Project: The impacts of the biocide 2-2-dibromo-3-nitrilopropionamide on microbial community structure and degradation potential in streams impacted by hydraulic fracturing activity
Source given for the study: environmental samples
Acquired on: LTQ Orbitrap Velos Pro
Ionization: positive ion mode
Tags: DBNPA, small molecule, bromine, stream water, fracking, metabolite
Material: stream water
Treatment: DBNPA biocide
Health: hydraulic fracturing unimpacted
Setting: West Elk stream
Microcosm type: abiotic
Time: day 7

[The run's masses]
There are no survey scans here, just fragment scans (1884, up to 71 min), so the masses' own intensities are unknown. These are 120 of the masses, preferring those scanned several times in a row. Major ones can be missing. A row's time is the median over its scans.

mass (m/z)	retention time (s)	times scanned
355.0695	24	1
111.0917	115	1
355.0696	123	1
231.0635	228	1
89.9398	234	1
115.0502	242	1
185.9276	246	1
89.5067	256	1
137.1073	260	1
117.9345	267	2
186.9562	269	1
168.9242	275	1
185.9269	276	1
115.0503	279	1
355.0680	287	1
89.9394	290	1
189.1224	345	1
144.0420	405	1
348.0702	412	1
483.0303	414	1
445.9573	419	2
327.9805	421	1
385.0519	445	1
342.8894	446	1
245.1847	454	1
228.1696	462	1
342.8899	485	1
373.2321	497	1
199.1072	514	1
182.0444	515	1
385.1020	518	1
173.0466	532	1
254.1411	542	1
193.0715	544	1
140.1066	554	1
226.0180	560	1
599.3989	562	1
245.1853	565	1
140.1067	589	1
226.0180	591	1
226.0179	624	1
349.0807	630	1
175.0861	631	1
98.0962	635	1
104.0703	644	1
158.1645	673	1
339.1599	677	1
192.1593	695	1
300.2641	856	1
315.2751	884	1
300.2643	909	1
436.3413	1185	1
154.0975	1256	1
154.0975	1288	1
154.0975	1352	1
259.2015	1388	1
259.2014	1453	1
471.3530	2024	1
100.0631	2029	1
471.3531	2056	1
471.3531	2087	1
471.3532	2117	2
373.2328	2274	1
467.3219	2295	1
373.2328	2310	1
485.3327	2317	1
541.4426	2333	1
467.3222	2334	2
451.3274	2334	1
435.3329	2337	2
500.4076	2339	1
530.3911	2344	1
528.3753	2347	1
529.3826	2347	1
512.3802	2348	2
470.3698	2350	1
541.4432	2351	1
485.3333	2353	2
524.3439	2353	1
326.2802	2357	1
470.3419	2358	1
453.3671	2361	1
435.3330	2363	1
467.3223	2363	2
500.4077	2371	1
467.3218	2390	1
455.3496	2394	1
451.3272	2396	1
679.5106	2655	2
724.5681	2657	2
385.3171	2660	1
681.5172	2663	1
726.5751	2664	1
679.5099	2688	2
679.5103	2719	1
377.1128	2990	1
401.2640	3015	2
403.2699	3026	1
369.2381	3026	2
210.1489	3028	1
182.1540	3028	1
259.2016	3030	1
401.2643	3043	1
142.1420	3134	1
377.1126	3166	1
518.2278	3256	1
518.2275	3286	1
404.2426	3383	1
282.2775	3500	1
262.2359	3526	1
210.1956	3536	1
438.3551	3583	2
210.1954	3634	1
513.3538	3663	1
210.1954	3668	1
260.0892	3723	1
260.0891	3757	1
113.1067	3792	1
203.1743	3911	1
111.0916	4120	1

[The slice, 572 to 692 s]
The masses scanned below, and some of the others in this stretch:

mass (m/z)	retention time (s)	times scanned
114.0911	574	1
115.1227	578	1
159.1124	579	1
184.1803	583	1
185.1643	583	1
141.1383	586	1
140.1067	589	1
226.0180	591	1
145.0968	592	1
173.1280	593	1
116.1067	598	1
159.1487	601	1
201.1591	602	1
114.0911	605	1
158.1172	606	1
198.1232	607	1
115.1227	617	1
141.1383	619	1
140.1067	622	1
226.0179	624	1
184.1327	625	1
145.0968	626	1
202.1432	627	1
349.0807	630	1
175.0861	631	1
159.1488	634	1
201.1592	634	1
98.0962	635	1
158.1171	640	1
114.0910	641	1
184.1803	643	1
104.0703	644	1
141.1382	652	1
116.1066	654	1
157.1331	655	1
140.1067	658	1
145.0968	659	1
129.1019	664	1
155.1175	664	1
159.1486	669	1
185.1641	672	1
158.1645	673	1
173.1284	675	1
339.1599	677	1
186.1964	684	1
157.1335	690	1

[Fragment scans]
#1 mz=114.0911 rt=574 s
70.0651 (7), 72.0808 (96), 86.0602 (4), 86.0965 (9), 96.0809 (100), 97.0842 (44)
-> Likely formula C6H11NO ([M+H]+, ion C6H12NO+). Estimated probability 0.95.

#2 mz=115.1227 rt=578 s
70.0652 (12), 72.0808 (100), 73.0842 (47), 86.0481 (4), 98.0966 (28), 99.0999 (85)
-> Tentative composition C6H15N2+. Possibly formed in the source. Estimated probability 0.83.

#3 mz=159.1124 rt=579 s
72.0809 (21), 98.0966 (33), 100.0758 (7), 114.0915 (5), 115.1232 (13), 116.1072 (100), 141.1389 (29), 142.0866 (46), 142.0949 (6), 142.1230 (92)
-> Peaks explained: 142.0866 C7H12NO2+, 116.1072 C6H14NO+. Likely formula C7H14N2O2 ([M+H]+, ion C7H15N2O2+). Estimated probability 0.91.

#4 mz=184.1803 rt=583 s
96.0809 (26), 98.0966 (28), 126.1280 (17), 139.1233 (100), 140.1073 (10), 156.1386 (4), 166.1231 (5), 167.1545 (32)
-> Composition C10H22N3+; not identified further. Estimated probability 1.00.

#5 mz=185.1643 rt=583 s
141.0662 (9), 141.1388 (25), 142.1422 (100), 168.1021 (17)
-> Tentative composition C10H21N2O+. Some main peaks are unassigned, so the spectrum may be mixed.

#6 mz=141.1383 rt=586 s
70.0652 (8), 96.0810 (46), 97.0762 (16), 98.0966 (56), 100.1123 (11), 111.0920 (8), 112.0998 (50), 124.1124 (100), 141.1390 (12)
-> Composition C8H17N2+; not identified further. Estimated probability 1.00.

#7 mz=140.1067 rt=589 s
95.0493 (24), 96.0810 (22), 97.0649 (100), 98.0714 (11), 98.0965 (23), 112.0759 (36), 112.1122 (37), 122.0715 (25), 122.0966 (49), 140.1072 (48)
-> Composition C8H14NO+; not identified further. Estimated probability 0.99.

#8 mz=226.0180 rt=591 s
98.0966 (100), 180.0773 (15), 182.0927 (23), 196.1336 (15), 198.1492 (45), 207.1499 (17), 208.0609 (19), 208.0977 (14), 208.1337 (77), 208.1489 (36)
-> No annotation.

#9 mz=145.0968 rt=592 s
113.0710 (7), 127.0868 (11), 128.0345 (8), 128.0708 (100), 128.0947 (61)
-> Composition C6H13N2O2+; not identified further. Estimated probability 1.00.

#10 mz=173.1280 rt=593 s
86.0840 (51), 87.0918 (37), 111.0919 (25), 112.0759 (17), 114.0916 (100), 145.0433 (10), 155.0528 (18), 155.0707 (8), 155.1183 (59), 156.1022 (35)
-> Fragments: 155.1183 C8H15N2O+, 114.0916 C6H12NO+, 87.0918 C4H11N2+. Composition C8H17N2O2+; not identified further. Estimated probability 0.93.

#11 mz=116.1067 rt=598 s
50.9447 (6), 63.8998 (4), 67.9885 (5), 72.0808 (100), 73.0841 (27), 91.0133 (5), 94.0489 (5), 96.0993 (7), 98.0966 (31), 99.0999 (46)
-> Tentative composition C6H14NO+. Possibly formed in the source. Estimated probability 0.88.

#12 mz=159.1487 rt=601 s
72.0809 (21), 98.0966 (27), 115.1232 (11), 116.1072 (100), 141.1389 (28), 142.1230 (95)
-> Likely formula C8H18N2O ([M+H]+, ion C8H19N2O+). Estimated probability 0.93.

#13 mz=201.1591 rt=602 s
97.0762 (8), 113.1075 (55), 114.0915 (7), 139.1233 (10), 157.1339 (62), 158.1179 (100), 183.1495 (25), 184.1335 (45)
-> Fragment formulas: 184.1335 C10H18NO2+, 183.1495 C10H19N2O+, 158.1179 C8H16NO2+, 157.1339 C8H17N2O+, 139.1233 C8H15N2+, 113.1075 C6H13N2+. Composition C10H21N2O2+; not identified further. Estimated probability 0.99.

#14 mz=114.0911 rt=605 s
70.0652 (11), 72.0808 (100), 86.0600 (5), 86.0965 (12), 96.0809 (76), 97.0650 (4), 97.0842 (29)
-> Peaks explained: 96.0809 C6H10N+, 86.0965 C5H12N+, 72.0808 C4H10N+. Composition C6H12NO+; not identified further. Estimated probability 1.00.

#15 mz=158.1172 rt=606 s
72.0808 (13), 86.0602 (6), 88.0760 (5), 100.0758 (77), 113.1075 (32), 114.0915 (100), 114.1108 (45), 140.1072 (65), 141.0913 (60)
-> Composition C8H16NO2+; not identified further. Estimated probability 1.00.

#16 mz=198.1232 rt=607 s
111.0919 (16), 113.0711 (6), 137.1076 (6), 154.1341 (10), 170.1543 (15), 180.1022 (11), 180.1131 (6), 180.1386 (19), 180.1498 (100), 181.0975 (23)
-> Likely formula C9H15N3O2 ([M+H]+, ion C9H16N3O2+). Some main peaks are unassigned, so the spectrum may be mixed.

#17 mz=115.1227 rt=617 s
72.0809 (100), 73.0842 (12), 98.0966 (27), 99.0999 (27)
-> Fragments: 98.0966 C6H12N+, 72.0809 C4H10N+. Composition C6H15N2+; not identified further. Estimated probability 1.00.

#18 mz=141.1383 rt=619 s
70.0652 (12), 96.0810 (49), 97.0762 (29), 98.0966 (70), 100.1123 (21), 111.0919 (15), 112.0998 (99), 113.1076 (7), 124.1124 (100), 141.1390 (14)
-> Fragment formulas: 124.1124 C8H14N+, 111.0919 C6H11N2+, 100.1123 C6H14N+, 98.0966 C6H12N+, 97.0762 C5H9N2+, 96.0810 C6H10N+. Likely formula C8H16N2 ([M+H]+, ion C8H17N2+). Estimated probability 0.98.

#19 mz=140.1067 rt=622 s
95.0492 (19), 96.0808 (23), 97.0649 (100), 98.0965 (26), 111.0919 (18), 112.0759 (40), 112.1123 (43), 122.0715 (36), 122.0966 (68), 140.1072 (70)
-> Peaks explained: 122.0966 C8H12N+, 112.1123 C7H14N+, 112.0759 C6H10NO+, 97.0649 C6H9O+. Composition C8H14NO+; not identified further. Estimated probability 0.99.

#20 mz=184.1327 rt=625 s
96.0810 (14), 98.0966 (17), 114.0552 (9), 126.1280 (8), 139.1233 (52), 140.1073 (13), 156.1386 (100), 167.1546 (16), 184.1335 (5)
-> Likely formula C10H17NO2 ([M+H]+, ion C10H18NO2+). Estimated probability 0.75.

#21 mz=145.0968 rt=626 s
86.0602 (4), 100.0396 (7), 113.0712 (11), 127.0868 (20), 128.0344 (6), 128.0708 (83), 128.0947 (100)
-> Assigned ions: 128.0708 C6H10NO2+, 127.0868 C6H11N2O+, 113.0712 C5H9N2O+, 100.0396 C4H6NO2+. Composition C6H13N2O2+; not identified further. Estimated probability 1.00.

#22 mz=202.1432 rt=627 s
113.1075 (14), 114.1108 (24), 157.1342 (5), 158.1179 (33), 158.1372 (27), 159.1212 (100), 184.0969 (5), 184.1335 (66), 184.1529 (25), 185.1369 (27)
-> Likely formula C10H19NO3 ([M+H]+, ion C10H20NO3+). Some main peaks are unassigned, so the spectrum may be mixed.

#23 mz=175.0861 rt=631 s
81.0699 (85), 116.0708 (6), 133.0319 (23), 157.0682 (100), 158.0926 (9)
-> Small ions: 116.0708 C5H10NO2+, 81.0699 C6H9+.

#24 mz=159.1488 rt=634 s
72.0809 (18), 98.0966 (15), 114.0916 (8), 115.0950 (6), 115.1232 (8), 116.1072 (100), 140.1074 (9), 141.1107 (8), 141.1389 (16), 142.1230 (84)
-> Likely formula C8H18N2O ([M+H]+, ion C8H19N2O+). Estimated probability 0.93.

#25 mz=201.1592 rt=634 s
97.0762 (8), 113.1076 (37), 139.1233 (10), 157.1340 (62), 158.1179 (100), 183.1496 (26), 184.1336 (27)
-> Assigned ions: 184.1336 C10H18NO2+, 183.1496 C10H19N2O+, 158.1179 C8H16NO2+, 157.1340 C8H17N2O+, 139.1233 C8H15N2+, 113.1076 C6H13N2+. Composition C10H21N2O2+; not identified further. Estimated probability 0.99.

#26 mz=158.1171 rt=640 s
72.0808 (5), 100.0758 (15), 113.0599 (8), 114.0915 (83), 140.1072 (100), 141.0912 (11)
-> Peaks explained: 141.0912 C8H13O2+, 140.1072 C8H14NO+, 114.0915 C6H12NO+, 100.0758 C5H10NO+. Likely formula C8H15NO2 ([M+H]+, ion C8H16NO2+). Estimated probability 0.87.

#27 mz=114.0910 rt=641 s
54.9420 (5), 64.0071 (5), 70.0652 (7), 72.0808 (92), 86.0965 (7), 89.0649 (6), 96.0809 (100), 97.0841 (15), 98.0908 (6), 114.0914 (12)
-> Composition C6H12NO+; not identified further. Estimated probability 1.00.

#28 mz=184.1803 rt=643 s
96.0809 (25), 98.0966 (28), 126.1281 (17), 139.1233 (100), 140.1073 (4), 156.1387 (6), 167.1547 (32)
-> Likely formula C10H21N3 ([M+H]+, ion C10H22N3+). Estimated probability 0.72.

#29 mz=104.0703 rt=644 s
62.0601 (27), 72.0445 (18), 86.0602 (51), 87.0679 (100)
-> Fragment formulas: 86.0602 C4H8NO+, 72.0445 C3H6NO+, 62.0601 C2H8NO+. Likely formula C4H9NO2 ([M+H]+, ion C4H10NO2+). Estimated probability 0.99.
Ranked candidates for C4H9NO2 [M+H]+: N,N-dimethyl-1-oxoethanamine oxide, CC(=O)[N+](C)(C)[O-]: 0.29; 3-methyl-3-oxido-1,3-oxazolidin-3-ium, C[N+]1([O-])CCOC1: 0.09; 4-oxidomorpholin-4-ium, [O-][NH+]1CCOCC1: 0.04; 1-nitrobutane, CCCC[N+](=O)[O-]: 0.04; N-ethyl-N-hydroxyacetamide, CCN(O)C(C)=O: 0.03; not listed: 0.51

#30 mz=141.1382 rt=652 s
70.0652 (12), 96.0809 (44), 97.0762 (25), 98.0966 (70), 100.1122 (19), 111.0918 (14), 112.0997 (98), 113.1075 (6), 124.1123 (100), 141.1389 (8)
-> Fragment formulas: 124.1123 C8H14N+, 98.0966 C6H12N+. Likely formula C8H16N2 ([M+H]+, ion C8H17N2+). Estimated probability 0.98.

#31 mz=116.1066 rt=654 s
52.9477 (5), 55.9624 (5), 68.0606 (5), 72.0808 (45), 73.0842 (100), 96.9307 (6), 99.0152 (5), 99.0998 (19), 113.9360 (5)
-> Composition C6H14NO+; not identified further. Some main peaks are unassigned, so the spectrum may be mixed.

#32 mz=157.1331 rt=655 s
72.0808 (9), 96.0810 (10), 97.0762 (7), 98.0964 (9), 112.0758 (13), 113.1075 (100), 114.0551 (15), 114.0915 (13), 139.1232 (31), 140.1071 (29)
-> Likely formula C8H16N2O ([M+H]+, ion C8H17N2O+). Estimated probability 0.83.

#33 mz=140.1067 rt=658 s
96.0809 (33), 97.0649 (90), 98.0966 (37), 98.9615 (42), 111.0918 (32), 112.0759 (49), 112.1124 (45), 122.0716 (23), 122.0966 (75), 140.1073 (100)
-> Composition C8H14NO+; not identified further. Estimated probability 0.99.

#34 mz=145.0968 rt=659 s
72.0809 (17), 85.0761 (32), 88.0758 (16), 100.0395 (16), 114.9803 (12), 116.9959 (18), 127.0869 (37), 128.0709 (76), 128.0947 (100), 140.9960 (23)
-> Fragments: 128.0709 C6H10NO2+, 127.0869 C6H11N2O+, 85.0761 C4H9N2+, 72.0809 C4H10N+. Composition C6H13N2O2+; not identified further. Estimated probability 0.97.

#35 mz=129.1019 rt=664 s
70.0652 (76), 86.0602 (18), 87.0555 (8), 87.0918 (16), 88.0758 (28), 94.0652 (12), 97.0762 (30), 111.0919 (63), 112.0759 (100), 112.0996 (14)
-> Composition C6H13N2O+; not identified further. Estimated probability 1.00.

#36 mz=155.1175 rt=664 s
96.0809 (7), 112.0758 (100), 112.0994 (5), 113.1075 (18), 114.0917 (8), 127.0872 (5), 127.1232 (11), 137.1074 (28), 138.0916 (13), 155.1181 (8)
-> Fragments: 137.1074 C8H13N2+, 113.1075 C6H13N2+, 112.0758 C6H10NO+. Composition C8H15N2O+; not identified further. Estimated probability 1.00.

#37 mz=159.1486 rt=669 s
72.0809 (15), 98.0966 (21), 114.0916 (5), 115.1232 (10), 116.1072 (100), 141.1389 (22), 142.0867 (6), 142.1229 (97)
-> Likely formula C8H18N2O ([M+H]+, ion C8H19N2O+). Estimated probability 0.87.

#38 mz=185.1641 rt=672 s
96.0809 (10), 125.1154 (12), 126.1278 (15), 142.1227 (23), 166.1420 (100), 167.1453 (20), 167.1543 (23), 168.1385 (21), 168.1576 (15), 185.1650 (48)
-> Tentative composition C10H21N2O+.

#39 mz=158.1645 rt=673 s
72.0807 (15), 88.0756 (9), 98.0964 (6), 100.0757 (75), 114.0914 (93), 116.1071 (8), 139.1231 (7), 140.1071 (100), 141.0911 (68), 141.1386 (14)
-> Tentative composition C8H20N3+. The call may need more than this one scan. Some main peaks are unassigned, so the spectrum may be mixed.

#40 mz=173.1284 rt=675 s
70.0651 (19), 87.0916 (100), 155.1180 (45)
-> Likely formula C8H16N2O2 ([M+H]+, ion C8H17N2O2+). Estimated probability 0.92.

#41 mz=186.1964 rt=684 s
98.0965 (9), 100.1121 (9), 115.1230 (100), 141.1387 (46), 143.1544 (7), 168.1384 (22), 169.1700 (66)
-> Likely formula C10H23N3 ([M+H]+, ion C10H24N3+). Estimated probability 0.96.

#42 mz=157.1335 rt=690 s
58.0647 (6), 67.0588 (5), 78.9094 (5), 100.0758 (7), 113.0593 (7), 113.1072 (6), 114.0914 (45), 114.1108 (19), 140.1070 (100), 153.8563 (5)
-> Composition C8H17N2O+; not identified further. Estimated probability 0.99.

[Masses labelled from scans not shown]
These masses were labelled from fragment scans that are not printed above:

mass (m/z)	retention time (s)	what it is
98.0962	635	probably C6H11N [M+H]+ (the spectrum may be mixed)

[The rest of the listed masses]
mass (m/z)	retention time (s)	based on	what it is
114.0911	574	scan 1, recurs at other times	probably C6H11NO [M+H]+ (perhaps background, or a peak's tail)
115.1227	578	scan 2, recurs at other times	tentatively C6H15N2+ (perhaps background, or a peak's tail)
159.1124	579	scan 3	probably C7H14N2O2 [M+H]+
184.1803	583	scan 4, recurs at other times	C10H22N3+ (perhaps background, or a peak's tail)
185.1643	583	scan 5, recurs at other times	tentatively C10H21N2O+ (the spectrum may be mixed) (perhaps background, or a peak's tail)
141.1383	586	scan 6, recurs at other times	C8H17N2+ (perhaps background, or a peak's tail)
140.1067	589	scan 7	C8H14NO+
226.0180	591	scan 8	not assigned
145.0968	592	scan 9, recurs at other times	C6H13N2O2+ (perhaps background, or a peak's tail)
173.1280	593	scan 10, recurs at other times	C8H17N2O2+ (perhaps background, or a peak's tail)
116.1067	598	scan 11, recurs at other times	tentatively C6H14NO+ (perhaps background, or a peak's tail)
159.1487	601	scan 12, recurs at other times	probably C8H18N2O [M+H]+ (perhaps background, or a peak's tail)
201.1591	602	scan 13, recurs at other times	C10H21N2O2+ (perhaps background, or a peak's tail)
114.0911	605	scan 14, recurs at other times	C6H12NO+ (perhaps background, or a peak's tail)
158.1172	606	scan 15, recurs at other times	C8H16NO2+ (perhaps background, or a peak's tail)
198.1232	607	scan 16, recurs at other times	probably C9H15N3O2 [M+H]+ (the spectrum may be mixed) (perhaps background, or a peak's tail)
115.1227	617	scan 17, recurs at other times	C6H15N2+ (perhaps background, or a peak's tail)
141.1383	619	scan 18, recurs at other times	probably C8H16N2 [M+H]+ (perhaps background, or a peak's tail)
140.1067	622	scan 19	C8H14NO+
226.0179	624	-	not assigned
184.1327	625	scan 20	probably C10H17NO2 [M+H]+
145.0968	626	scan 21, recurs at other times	C6H13N2O2+ (perhaps background, or a peak's tail)
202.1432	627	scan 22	probably C10H19NO3 [M+H]+ (the spectrum may be mixed)
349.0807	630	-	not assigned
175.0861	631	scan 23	not assigned
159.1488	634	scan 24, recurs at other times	probably C8H18N2O [M+H]+ (perhaps background, or a peak's tail)
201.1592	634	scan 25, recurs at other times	C10H21N2O2+ (perhaps background, or a peak's tail)
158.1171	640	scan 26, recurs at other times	probably C8H15NO2 [M+H]+ (perhaps background, or a peak's tail)
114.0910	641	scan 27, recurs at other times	C6H12NO+ (perhaps background, or a peak's tail)
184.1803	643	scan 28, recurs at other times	probably C10H21N3 [M+H]+ (perhaps background, or a peak's tail)
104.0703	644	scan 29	probably C4H9NO2 [M+H]+
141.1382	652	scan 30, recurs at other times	probably C8H16N2 [M+H]+ (perhaps background, or a peak's tail)
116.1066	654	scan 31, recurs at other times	probably C6H14NO+ (the spectrum may be mixed) (perhaps background, or a peak's tail)
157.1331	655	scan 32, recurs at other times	probably C8H16N2O [M+H]+ (perhaps background, or a peak's tail)
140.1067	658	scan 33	C8H14NO+
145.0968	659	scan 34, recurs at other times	C6H13N2O2+ (perhaps background, or a peak's tail)
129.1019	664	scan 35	C6H13N2O+
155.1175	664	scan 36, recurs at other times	C8H15N2O+ (perhaps background, or a peak's tail)
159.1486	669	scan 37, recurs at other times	probably C8H18N2O [M+H]+ (perhaps background, or a peak's tail)
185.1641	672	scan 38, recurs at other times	tentatively C10H21N2O+ (perhaps background, or a peak's tail)
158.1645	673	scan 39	tentatively C8H20N3+ (the spectrum may be mixed)
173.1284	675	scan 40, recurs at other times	probably C8H16N2O2 [M+H]+ (perhaps background, or a peak's tail)
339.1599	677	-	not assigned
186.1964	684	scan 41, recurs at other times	probably C10H23N3 [M+H]+ (perhaps background, or a peak's tail)
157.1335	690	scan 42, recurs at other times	C8H17N2O+ (perhaps background, or a peak's tail)